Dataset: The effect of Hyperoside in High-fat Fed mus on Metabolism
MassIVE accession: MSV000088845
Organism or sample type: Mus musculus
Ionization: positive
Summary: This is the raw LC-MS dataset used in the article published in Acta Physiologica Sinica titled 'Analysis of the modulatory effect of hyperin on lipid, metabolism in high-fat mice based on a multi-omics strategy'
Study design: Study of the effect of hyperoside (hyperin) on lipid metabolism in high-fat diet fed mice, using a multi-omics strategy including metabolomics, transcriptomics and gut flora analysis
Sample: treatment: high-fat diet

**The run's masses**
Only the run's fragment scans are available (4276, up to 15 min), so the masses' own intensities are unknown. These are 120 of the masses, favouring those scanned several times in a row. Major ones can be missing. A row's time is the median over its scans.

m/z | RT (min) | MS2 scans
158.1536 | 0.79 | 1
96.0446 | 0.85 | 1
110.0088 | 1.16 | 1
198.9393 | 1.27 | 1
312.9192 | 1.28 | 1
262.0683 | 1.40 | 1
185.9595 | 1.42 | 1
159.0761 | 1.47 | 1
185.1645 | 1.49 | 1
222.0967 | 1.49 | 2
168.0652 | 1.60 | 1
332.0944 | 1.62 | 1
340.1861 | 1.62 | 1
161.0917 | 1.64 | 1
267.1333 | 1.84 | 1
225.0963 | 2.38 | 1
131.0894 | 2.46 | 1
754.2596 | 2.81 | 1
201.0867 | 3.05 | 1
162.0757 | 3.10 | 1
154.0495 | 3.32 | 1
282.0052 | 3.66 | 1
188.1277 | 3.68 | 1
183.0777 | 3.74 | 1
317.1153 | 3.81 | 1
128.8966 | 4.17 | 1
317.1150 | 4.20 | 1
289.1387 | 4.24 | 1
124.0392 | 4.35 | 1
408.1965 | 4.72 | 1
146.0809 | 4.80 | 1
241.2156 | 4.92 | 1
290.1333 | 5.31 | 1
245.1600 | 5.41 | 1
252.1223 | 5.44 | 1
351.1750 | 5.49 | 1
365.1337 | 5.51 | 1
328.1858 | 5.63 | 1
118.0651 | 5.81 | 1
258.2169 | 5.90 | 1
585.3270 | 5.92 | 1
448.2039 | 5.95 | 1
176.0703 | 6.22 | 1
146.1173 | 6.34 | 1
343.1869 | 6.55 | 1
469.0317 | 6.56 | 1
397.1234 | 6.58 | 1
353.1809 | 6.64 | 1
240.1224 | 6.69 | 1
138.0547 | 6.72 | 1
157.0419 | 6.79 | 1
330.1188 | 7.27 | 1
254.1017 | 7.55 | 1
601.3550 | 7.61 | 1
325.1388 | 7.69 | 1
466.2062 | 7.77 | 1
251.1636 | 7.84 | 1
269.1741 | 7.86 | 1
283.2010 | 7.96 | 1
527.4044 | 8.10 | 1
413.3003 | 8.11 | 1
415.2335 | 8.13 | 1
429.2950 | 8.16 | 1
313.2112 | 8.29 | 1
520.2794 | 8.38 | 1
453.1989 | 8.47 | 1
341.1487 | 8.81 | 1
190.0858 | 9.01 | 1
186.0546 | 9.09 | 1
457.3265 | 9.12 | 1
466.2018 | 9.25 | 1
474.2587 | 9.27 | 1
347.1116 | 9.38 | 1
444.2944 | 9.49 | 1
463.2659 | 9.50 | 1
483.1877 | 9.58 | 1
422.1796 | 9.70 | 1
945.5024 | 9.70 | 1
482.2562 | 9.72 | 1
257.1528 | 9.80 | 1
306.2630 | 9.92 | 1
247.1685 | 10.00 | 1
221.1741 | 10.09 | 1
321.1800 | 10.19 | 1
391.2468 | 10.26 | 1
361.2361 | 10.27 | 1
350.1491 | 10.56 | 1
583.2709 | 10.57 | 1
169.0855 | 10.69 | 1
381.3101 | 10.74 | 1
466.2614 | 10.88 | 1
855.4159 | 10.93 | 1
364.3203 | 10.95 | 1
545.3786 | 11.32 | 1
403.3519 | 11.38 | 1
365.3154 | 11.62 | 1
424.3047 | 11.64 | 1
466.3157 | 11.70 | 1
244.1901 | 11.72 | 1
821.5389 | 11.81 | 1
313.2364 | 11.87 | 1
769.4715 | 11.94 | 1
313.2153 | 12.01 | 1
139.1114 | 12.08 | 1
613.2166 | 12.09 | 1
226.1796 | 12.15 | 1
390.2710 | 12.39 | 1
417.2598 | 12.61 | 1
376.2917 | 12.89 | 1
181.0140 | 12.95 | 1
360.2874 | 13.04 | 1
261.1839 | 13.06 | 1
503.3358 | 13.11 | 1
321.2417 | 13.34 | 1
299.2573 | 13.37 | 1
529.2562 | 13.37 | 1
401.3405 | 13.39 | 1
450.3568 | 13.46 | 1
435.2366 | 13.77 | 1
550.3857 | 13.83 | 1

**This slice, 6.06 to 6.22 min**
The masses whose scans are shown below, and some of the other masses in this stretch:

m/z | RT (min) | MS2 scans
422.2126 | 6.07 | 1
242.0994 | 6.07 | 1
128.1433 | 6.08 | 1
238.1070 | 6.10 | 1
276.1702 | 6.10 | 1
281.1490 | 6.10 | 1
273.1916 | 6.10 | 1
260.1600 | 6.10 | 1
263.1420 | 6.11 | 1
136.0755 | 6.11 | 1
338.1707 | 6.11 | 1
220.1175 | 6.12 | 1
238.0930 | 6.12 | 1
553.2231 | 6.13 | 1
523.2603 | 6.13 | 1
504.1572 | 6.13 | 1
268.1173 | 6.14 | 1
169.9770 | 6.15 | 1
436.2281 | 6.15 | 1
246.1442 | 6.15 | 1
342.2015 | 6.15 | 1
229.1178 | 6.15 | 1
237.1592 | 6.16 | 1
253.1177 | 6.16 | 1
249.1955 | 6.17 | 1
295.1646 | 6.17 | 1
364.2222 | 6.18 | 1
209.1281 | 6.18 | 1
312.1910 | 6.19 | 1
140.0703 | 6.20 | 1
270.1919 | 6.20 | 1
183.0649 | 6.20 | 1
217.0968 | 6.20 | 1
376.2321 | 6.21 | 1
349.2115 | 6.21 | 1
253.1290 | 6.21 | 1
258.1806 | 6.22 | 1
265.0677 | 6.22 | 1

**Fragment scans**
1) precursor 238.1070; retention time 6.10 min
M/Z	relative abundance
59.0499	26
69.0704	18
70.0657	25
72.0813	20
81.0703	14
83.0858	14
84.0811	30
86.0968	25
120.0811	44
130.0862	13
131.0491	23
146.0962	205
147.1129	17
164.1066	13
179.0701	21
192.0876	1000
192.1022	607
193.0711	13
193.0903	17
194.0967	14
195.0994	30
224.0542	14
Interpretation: Composition C12H16NO4+; not identified further.

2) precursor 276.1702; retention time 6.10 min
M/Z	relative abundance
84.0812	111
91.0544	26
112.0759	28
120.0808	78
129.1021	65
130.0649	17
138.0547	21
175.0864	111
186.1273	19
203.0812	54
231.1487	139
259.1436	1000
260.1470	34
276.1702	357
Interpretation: Likely formula C15H21N3O2 ([M+H]+, ion C15H22N3O2+).
Peaks:
  84.0812 C5H10N+
  120.0808 C8H10N+
  129.1021 C6H13N2O+
  175.0864 C10H11N2O+
  203.0812 C11H11N2O2+ loss of C4H11N
  231.1487 C14H19N2O+ loss of CH3NO
  259.1436 C15H19N2O2+ loss of NH3
  276.1702 C15H22N3O2+ precursor
Ranked candidates for C15H21N3O2 [M+H]+:
  3-(4-aminobutyl)-6-benzylpiperazine-2,5-dione, NCCCCC1NC(=O)C(Cc2ccccc2)NC1=O 0.39
  not listed 0.61

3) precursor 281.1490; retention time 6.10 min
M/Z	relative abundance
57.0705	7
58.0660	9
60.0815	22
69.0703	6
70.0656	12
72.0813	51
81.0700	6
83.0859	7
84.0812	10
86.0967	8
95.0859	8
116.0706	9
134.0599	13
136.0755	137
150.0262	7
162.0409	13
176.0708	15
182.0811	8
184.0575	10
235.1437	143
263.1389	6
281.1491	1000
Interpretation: Composition C14H21N2O4+; not identified further. Likely class: Carboxylic acids and derivatives.
Peaks:
  57.0705 C4H9+
  58.0660 C3H8N+
  60.0815 C3H10N+
  69.0703 C5H9+
  70.0656 C4H8N+
  72.0813 C4H10N+
  81.0700 C6H9+
  83.0859 C6H11+
  84.0812 C5H10N+
  86.0967 C5H12N+
  95.0859 C7H11+
  116.0706 C5H10NO2+
  134.0599 C8H8NO+
  136.0755 C8H10NO+
  176.0708 C10H10NO2+
  182.0811 C9H12NO3+ loss of C5H9NO
  235.1437 C13H19N2O2+ loss of CH2O2
  263.1389 C14H19N2O3+ loss of H2O
  281.1491 C14H21N2O4+ precursor

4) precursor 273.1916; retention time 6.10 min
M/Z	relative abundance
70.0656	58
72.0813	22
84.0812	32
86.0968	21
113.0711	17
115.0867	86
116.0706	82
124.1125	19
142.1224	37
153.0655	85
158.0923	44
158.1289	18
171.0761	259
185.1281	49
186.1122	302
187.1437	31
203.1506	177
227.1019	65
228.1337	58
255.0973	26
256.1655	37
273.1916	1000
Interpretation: Likely formula C12H24N4O3 ([M+H]+, ion C12H25N4O3+).
Peaks:
  70.0656 C4H8N+
  72.0813 C4H10N+
  84.0812 C5H10N+
  86.0968 C5H12N+
  113.0711 C5H9N2O+
  115.0867 C5H11N2O+
  116.0706 C5H10NO2+
  124.1125 C8H14N+
  142.1224 C8H16NO+
  158.0923 C6H12N3O2+
  158.1289 C7H16N3O+
  171.0761 C7H11N2O3+
  185.1281 C9H17N2O2+ loss of C3H8N2O
  186.1122 C9H16NO3+ loss of C3H9N3
  187.1437 C9H19N2O2+ loss of C3H6N2O
  203.1506 C8H19N4O2+ loss of C4H6O
  228.1337 C10H18N3O3+ loss of C2H7N
  256.1655 C12H22N3O3+ loss of NH3
  273.1916 C12H25N4O3+ precursor

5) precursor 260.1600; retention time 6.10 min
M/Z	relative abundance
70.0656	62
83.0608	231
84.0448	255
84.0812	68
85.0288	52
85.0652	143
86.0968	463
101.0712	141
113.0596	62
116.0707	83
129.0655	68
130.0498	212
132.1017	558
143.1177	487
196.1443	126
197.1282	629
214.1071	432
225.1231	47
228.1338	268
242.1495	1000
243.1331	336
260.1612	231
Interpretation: Likely formula C11H21N3O4 ([M+H]+, ion C11H22N3O4+).
Peaks:
  70.0656 C4H8N+
  83.0608 C4H7N2+
  84.0448 C4H6NO+
  84.0812 C5H10N+
  85.0288 C4H5O2+
  85.0652 C5H9O+
  86.0968 C5H12N+
  101.0712 C4H9N2O+
  113.0596 C6H9O2+
  116.0707 C5H10NO2+
  129.0655 C5H9N2O2+
  130.0498 C5H8NO3+
  132.1017 C6H14NO2+
  143.1177 C7H15N2O+
  196.1443 C10H18N3O+ loss of CH2O2 + H2O
  197.1282 C10H17N2O2+ loss of CH5NO2
  214.1071 C10H16NO4+ loss of CH6N2
  225.1231 C11H17N2O3+ loss of H2O + NH3
  228.1338 C10H18N3O3+ loss of CH4O
  242.1495 C11H20N3O3+ loss of H2O
  243.1331 C11H19N2O4+ loss of NH3
  260.1612 C11H22N3O4+ precursor

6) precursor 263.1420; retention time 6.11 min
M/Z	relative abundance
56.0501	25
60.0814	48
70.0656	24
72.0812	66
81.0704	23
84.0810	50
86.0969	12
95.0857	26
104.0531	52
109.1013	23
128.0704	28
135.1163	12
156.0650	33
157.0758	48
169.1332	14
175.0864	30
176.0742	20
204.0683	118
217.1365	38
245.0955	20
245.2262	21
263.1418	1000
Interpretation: Tentative composition C11H23N2O3S+.
Peaks:
  56.0501 C3H6N+
  60.0814 C3H10N+
  70.0656 C4H8N+
  72.0812 C4H10N+
  81.0704 C6H9+
  84.0810 C5H10N+
  86.0969 C5H12N+
  95.0857 C7H11+
  104.0531 C4H10NS+
  109.1013 C8H13+
  128.0704 C6H10NO2+
  135.1163 C10H15+
  156.0650 C7H10NO3+
  169.1332 C9H17N2O+ loss of C2H6O2S
  176.0742 C7H14NO2S+ loss of C4H9NO
  204.0683 C8H14NO3S+ loss of C3H9N
  217.1365 C10H21N2OS+ loss of CH2O2
  263.1418 C11H23N2O3S+ precursor
Ranked candidates for C11H22N2O3S [M+H]+:
  methionylisoleucine, CCC(C)C(NC(=O)C(N)CCSC)C(=O)O 0.22
  not listed 0.78

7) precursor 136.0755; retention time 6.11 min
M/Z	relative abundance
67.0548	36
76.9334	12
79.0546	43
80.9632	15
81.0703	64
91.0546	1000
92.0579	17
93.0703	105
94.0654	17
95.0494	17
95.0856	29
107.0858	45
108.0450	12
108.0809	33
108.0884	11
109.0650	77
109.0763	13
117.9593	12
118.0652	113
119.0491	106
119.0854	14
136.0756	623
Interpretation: Composition C8H10NO+; not identified further.
Peaks:
  79.0546 C6H7+ loss of C2H3NO
  81.0703 C6H9+ loss of C2HNO
  91.0546 C7H7+ loss of CH3NO
  93.0703 C7H9+ loss of HNCO
  109.0650 C7H9O+ loss of HCN
  118.0652 C8H8N+ loss of H2O
  119.0491 C8H7O+ loss of NH3
  136.0756 C8H10NO+ precursor

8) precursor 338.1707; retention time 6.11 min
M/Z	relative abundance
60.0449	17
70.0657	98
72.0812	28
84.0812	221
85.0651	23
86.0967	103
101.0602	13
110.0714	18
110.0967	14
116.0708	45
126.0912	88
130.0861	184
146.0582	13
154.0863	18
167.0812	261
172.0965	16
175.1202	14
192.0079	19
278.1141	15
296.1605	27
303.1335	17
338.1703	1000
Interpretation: Tentative composition C16H24N3O5+.
Peaks:
  60.0449 C2H6NO+
  70.0657 C4H8N+
  72.0812 C4H10N+
  84.0812 C5H10N+
  85.0651 C5H9O+
  86.0967 C5H12N+
  101.0602 C5H9O2+
  110.0714 C5H8N3+
  110.0967 C7H12N+
  116.0708 C5H10NO2+
  126.0912 C7H12NO+
  130.0861 C6H12NO2+
  154.0863 C8H12NO2+
  167.0812 C8H11N2O2+
  172.0965 C8H14NO3+
  278.1141 C13H16N3O4+ loss of C3H8O
  296.1605 C14H22N3O4+ loss of C2H2O
  303.1335 C16H19N2O4+ loss of H2O + NH3
  338.1703 C16H24N3O5+ precursor

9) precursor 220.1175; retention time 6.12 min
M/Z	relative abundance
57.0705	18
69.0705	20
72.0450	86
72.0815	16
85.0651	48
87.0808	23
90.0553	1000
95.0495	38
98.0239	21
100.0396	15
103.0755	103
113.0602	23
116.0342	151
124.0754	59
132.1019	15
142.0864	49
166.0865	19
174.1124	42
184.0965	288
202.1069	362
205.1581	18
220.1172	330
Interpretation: pantothenic acid, C9H17NO5, [M+H]+, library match (level 2). SMILES C(O)C(C)(C)C(O)C(=O)NCCC(=O)O.
Peaks:
  57.0705 C4H9+
  69.0705 C5H9+
  72.0450 C3H6NO+
  85.0651 C5H9O+
  87.0808 C5H11O+
  90.0553 C3H8NO2+
  95.0495 C6H7O+
  98.0239 C4H4NO2+
  100.0396 C4H6NO2+
  103.0755 C5H11O2+ (*C(O)C(C)(C)CO)
  113.0602 C6H9O2+
  116.0342 C4H6NO3+ (*C(=O)NCCC(=O)O)
  124.0754 C7H10NO+
  142.0864 C7H12NO2+ loss of C2H6O3
  166.0865 C9H12NO2+ loss of 3 H2O
  174.1124 C8H16NO3+ loss of CH2O2
  184.0965 C9H14NO3+ loss of 2 H2O
  202.1069 C9H16NO4+ loss of H2O
  220.1172 C9H18NO5+ precursor

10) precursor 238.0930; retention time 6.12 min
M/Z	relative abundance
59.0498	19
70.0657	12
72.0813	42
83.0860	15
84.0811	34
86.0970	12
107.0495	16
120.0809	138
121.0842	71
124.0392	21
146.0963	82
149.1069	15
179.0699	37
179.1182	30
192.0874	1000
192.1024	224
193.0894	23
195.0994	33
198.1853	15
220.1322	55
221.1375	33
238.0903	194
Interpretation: Composition C9H12N5O3+; not identified further.
Peaks:
  192.0874 C8H10N5O+ loss of CH2O2
Ranked candidates for C9H11N5O3 [M+H]+:
  Sepiapterin, CC(O)C(=O)C1=Nc2c([nH]c(N)nc2=O)NC1 0.14
  not listed 0.86

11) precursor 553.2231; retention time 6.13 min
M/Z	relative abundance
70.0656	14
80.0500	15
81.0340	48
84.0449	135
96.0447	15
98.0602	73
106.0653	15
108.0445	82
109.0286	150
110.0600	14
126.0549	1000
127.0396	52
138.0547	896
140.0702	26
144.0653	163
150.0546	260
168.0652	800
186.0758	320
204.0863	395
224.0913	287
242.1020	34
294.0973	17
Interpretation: Level 3: related to the [M+H]+ ion of (NAG)(DAM)-None, CC(=O)NC1C(OC2C(COC(C)=O)OC(O)C(NC(C)=O)C2OC(C)C(=O)O)OC(CO)C(O)C1O, with +CH2 (+14.0157 Da). That gives C22H36N2O14 ([M+H]+). Probably one more CH2 (methylated form or homolog); the site is not known. Treat the relationship as a lead only.
Peaks:
  126.0549 C6H8NO2+
  138.0547 C7H8NO2+
  140.0702 C7H10NO2+
  144.0653 C6H10NO3+
  150.0546 C8H8NO2+
  168.0652 C8H10NO3+
  186.0758 C8H12NO4+
  204.0863 C8H14NO5+
  224.0913 C11H14NO4+
  242.1020 C11H16NO5+
  294.0973 C14H16NO6+

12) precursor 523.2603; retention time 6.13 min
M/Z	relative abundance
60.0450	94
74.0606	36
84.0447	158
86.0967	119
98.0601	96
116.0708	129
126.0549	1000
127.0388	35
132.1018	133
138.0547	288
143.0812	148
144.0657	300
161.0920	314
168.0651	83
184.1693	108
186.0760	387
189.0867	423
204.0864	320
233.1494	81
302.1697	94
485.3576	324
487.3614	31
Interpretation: Likely formula C21H38N4O11 ([M+H]+, ion C21H39N4O11+).
Peaks:
  60.0450 C2H6NO+
  84.0447 C4H6NO+
  86.0967 C5H12N+
  98.0601 C5H8NO+
  116.0708 C5H10NO2+
  126.0549 C6H8NO2+
  132.1018 C6H14NO2+
  138.0547 C7H8NO2+
  143.0812 C6H11N2O2+
  144.0657 C6H10NO3+
  161.0920 C6H13N2O3+
  168.0651 C8H10NO3+
  184.1693 C11H22NO+
  186.0760 C8H12NO4+
  189.0867 C7H13N2O4+
  204.0864 C8H14NO5+
  233.1494 C10H21N2O4+

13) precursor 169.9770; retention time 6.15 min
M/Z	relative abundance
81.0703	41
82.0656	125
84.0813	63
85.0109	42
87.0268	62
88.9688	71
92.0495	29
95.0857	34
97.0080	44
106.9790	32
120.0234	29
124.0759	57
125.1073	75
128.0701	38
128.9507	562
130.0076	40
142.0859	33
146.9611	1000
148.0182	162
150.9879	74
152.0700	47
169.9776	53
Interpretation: Reads as iron adduct ion (FeC4H6N2O2+).

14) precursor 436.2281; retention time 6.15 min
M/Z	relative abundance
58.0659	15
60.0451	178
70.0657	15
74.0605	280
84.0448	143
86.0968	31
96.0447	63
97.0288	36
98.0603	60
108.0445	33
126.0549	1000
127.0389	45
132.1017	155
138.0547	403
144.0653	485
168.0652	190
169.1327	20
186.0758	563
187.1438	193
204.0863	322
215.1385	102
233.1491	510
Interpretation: Likely formula C18H33N3O9 ([M+H]+, ion C18H34N3O9+).
Peaks:
  60.0451 C2H6NO+
  74.0605 C3H8NO+
  84.0448 C4H6NO+
  96.0447 C5H6NO+
  98.0603 C5H8NO+
  126.0549 C6H8NO2+
  127.0389 C6H7O3+
  132.1017 C6H14NO2+
  138.0547 C7H8NO2+
  144.0653 C6H10NO3+
  168.0652 C8H10NO3+
  186.0758 C8H12NO4+
  187.1438 C9H19N2O2+
  204.0863 C8H14NO5+
  215.1385 C10H19N2O3+
  233.1491 C10H21N2O4+
Ranked candidates for C18H33N3O9 [M+H]+:
  CC(=O)NC1C(OC(C)C(N)C(=O)NC(CC(C)C)C(=O)O)OC(CO)C(O)C1O (in silico) 0.10
  CCC(C)C(NC(=O)C(N)C(C)OC1OC(CO)C(O)C(O)C1NC(C)=O)C(=O)O (in silico) 0.06
  not listed 0.84

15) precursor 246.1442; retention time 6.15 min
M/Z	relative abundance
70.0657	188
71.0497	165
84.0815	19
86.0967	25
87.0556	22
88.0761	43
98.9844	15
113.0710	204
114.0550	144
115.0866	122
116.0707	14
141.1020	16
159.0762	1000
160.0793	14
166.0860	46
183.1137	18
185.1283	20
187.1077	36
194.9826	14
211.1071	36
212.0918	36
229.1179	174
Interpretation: Likely formula C10H19N3O4 ([M+H]+, ion C10H20N3O4+).
Peaks:
  70.0657 C4H8N+
  71.0497 C4H7O+
  88.0761 C4H10NO+
  113.0710 C5H9N2O+
  114.0550 C5H8NO2+
  115.0866 C5H11N2O+
  159.0762 C6H11N2O3+ loss of C4H9NO
  166.0860 C9H12NO2+
  229.1179 C10H17N2O4+ loss of NH3

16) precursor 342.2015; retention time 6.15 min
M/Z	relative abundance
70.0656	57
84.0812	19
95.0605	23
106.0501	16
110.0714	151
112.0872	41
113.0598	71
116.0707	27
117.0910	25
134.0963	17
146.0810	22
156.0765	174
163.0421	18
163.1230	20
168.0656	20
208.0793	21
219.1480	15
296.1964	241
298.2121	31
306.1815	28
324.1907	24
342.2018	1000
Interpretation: Tentative composition C16H28N3O5+. This spectrum alone may not be enough to confirm it.
Peaks:
  70.0656 C4H8N+
  84.0812 C5H10N+
  95.0605 C5H7N2+
  106.0501 C3H8NO3+
  110.0714 C5H8N3+
  112.0872 C5H10N3+
  113.0598 C6H9O2+
  116.0707 C5H10NO2+
  117.0910 C6H13O2+
  134.0963 C9H12N+
  146.0810 C6H12NO3+
  156.0765 C6H10N3O2+
  163.1230 C10H15N2+
  168.0656 C8H10NO3+
  296.1964 C15H26N3O3+ loss of CH2O2
  298.2121 C15H28N3O3+ loss of CO2
  306.1815 C16H24N3O3+ loss of 2 H2O
  342.2018 C16H28N3O5+ precursor

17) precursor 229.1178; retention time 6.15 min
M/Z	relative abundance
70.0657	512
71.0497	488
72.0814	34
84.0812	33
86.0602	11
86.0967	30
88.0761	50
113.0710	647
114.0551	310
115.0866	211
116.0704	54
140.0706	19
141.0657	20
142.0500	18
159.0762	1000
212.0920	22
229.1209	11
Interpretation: Elutes with scan 15, and the two masses fit one molecule, C10H19N3O4, as [M+H]+ there and [M+H-NH3]+ here. That would make the ion C10H17N2O4+.
Peaks:
  70.0657 C4H8N+
  71.0497 C4H7O+
  88.0761 C4H10NO+
  113.0710 C5H9N2O+
  114.0551 C5H8NO2+
  115.0866 C5H11N2O+
  116.0704 C5H10NO2+
  159.0762 C6H11N2O3+ loss of C4H6O
  229.1209 C10H17N2O4+ precursor

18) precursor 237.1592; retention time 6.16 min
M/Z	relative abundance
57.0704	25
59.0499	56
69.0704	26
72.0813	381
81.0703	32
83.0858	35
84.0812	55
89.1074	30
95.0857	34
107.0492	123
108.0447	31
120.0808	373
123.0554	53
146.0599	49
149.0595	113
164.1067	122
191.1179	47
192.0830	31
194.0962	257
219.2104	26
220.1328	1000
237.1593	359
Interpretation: Likely formula C13H20N2O2 ([M+H]+, ion C13H21N2O2+).
Peaks:
  59.0499 C3H7O+
  72.0813 C4H10N+
  84.0812 C5H10N+
  107.0492 C7H7O+
  120.0808 C8H10N+
  123.0554 C6H7N2O+
  149.0595 C9H9O2+ loss of C4H12N2
  164.1067 C10H14NO+ loss of C3H7NO
  191.1179 C11H15N2O+ loss of C2H6O
  220.1328 C13H18NO2+ loss of NH3
  237.1593 C13H21N2O2+ precursor
Ranked candidates for C13H20N2O2 [M+H]+:
  N-(4-aminobutyl)-3-(4-hydroxyphenyl)propanimidic acid, NCCCCNC(=O)CCc1ccc(O)cc1 0.28
  N-(4-aminobutyl)-3-(2-hydroxyphenyl)propanamide, NCCCCNC(=O)CCc1ccccc1O 0.09
  not listed 0.63

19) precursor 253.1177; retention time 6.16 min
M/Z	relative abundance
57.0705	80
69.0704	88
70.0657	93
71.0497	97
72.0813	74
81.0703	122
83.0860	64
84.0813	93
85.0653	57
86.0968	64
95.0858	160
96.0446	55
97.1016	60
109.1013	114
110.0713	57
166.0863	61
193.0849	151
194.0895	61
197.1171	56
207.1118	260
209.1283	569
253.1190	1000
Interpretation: Composition C12H17N2O4+; not identified further.
Peaks:
  57.0705 C4H9+
  69.0704 C5H9+
  70.0657 C4H8N+
  71.0497 C4H7O+
  72.0813 C4H10N+
  81.0703 C6H9+
  83.0860 C6H11+
  84.0813 C5H10N+
  85.0653 C5H9O+
  86.0968 C5H12N+
  95.0858 C7H11+
  96.0446 C5H6NO+
  97.1016 C7H13+
  109.1013 C8H13+
  166.0863 C9H12NO2+ loss of C3H5NO2
  197.1171 C11H17O3+ loss of CN2O
  209.1283 C11H17N2O2+ loss of CO2
  253.1190 C12H17N2O4+ precursor

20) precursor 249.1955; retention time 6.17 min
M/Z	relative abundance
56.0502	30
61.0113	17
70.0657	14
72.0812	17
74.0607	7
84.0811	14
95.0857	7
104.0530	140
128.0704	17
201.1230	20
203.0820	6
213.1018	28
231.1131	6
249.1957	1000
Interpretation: Fragments with one fitting formula: 84.0811 C5H10N+, 72.0812 C4H10N+. Formula: undetermined. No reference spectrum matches.

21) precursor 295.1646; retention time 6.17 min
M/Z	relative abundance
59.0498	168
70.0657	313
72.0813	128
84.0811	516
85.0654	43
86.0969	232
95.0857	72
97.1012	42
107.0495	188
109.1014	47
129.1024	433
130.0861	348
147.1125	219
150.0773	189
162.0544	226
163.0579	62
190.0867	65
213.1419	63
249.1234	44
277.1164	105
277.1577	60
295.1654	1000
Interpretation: Likely formula C15H22N2O4 ([M+H]+, ion C15H23N2O4+).
Peaks:
  59.0498 C3H7O+
  70.0657 C4H8N+
  72.0813 C4H10N+
  84.0811 C5H10N+
  85.0654 C5H9O+
  86.0969 C5H12N+
  95.0857 C7H11+
  97.1012 C7H13+
  107.0495 C7H7O+
  109.1014 C8H13+
  129.1024 C6H13N2O+
  130.0861 C6H12NO2+
  147.1125 C6H15N2O2+
  162.0544 C9H8NO2+
  190.0867 C11H12NO2+
  249.1234 C13H17N2O3+ loss of C2H6O
  295.1654 C15H23N2O4+ precursor
Ranked candidates for C15H22N2O4 [M+H]+:
  NCCCCC(NC(=O)CCc1ccc(O)cc1)C(=O)O (in silico) 0.19
  NCCCCC(NC(=O)CCc1ccccc1O)C(=O)O (in silico) 0.03
  not listed 0.78

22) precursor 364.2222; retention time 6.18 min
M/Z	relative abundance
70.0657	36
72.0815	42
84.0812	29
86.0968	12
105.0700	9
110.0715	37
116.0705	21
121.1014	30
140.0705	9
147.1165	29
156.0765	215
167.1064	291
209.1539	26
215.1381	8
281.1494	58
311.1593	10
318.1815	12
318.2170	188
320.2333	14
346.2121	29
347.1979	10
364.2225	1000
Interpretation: Likely formula C19H29N3O4 ([M+H]+, ion C19H30N3O4+).
Peaks:
  70.0657 C4H8N+
  72.0815 C4H10N+
  84.0812 C5H10N+
  86.0968 C5H12N+
  110.0715 C5H8N3+
  116.0705 C5H10NO2+
  121.1014 C9H13+
  147.1165 C11H15+
  156.0765 C6H10N3O2+
  167.1064 C10H15O2+
  209.1539 C13H21O2+
  281.1494 C14H21N2O4+ loss of C5H9N
  318.1815 C17H24N3O3+ loss of C2H6O
  318.2170 C18H28N3O2+ loss of CH2O2
  320.2333 C18H30N3O2+ loss of CO2
  346.2121 C19H28N3O3+ loss of H2O
  364.2225 C19H30N3O4+ precursor

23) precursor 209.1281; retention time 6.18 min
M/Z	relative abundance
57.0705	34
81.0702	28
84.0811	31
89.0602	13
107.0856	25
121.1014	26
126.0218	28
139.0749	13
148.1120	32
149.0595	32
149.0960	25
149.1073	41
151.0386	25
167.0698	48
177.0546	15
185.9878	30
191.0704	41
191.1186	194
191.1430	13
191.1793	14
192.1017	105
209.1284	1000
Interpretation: Composition C11H17N2O2+; not identified further.
Peaks:
  57.0705 C4H9+
  81.0702 C6H9+
  84.0811 C5H10N+
  107.0856 C8H11+
  121.1014 C9H13+ loss of C2H4N2O2
  139.0749 C8H11O2+ loss of C3H6N2
  148.1120 C10H14N+ loss of CH3NO2
  149.0595 C9H9O2+ loss of C2H8N2
  149.0960 C10H13O+ loss of CH4N2O
  149.1073 C9H13N2+ loss of C2H4O2
  191.1186 C11H15N2O+ loss of H2O
  192.1017 C11H14NO2+ loss of NH3
  209.1284 C11H17N2O2+ precursor

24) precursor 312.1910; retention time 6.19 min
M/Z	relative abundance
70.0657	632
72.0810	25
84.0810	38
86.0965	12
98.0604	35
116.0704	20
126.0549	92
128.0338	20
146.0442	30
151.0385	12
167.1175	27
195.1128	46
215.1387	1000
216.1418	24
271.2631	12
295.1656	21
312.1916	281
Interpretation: Comes out with scan 21, and the two masses fit one molecule, C15H22N2O4, as [M+H]+ there and [M+NH4]+ here. So this ion is probably C15H26N3O4+.
Peaks:
  70.0657 C4H8N+
  126.0549 C6H8NO2+
  195.1128 C10H15N2O2+
  215.1387 C10H19N2O3+ loss of C5H7NO
  312.1916 C15H26N3O4+ precursor
Ranked candidates for C15H25N3O4 [M+H]+:
  Pro-Pro-Val, CC(C)C(NC(=O)C1CCCN1C(=O)C1CCCN1)C(=O)O 0.39
  Val-pro-pro, CC(C)C(N)C(=O)N1CCCC1C(=O)N1CCCC1C(=O)O 0.11
  Pro-Val-Pro, CC(C)C(NC(=O)C1CCCN1)C(=O)N1CCCC1C(=O)O 0.07
  not listed 0.43

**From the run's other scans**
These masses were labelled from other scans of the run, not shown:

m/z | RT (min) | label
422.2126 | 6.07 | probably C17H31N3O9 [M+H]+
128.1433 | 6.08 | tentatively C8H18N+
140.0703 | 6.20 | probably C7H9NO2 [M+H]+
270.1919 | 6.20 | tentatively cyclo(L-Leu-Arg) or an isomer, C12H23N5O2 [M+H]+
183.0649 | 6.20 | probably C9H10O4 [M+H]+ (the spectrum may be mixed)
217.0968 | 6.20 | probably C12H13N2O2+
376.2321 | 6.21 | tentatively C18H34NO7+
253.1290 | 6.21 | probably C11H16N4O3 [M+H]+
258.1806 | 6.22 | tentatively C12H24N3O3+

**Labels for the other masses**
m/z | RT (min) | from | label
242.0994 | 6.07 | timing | probably [M+Na]+ of the molecule that gives 220.1175 (putatively pantothenic acid)
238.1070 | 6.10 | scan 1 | probably C12H16NO4+
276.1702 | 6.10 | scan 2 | probably C15H21N3O2 [M+H]+
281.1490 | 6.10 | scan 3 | C14H21N2O4+
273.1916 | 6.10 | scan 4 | probably C12H24N4O3 [M+H]+
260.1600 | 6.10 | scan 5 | probably C11H21N3O4 [M+H]+
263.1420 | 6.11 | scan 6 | tentatively C11H23N2O3S+
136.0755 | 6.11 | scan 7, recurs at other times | C8H10NO+ (perhaps background, or a peak's tail)
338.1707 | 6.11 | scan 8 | tentatively C16H24N3O5+
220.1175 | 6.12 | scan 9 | putatively pantothenic acid, C9H17NO5 [M+H]+
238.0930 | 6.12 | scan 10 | C9H12N5O3+
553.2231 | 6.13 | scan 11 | probably C22H36N2O14 [M+H]+
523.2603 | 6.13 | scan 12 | probably C21H38N4O11 [M+H]+
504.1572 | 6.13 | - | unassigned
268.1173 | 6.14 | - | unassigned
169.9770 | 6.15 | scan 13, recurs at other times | probably an iron adduct ion (perhaps background, or a peak's tail)
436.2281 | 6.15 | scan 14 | probably C18H33N3O9 [M+H]+
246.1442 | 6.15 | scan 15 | probably C10H19N3O4 [M+H]+
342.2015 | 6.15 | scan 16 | tentatively C16H28N3O5+
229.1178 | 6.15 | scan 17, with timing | probably [M+H-NH3]+ of the molecule that gives 246.1442 (C10H19N3O4)
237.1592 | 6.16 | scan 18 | probably C13H20N2O2 [M+H]+
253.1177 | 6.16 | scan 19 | C12H17N2O4+
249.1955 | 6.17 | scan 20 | unassigned
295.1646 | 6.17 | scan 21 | probably C15H22N2O4 [M+H]+
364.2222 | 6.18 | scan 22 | probably C19H29N3O4 [M+H]+
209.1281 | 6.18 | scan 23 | C11H17N2O2+
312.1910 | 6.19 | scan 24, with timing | probably [M+NH4]+ of the molecule that gives 295.1646 (C15H22N2O4)
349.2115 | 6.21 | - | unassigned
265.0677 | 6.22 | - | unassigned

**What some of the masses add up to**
- At 6.12 min, 2 masses probably come from one molecule, putatively pantothenic acid (C9H17NO5): 220.1175 [M+H]+ and 242.0994 [M+Na]+.
- At 6.15 min, 2 masses probably come from one molecule, C10H19N3O4: 246.1442 [M+H]+ and 229.1178 [M+H-NH3]+.
- At 6.17 min, 2 masses probably come from one molecule, C15H22N2O4: 295.1646 [M+H]+ and 312.1910 [M+NH4]+.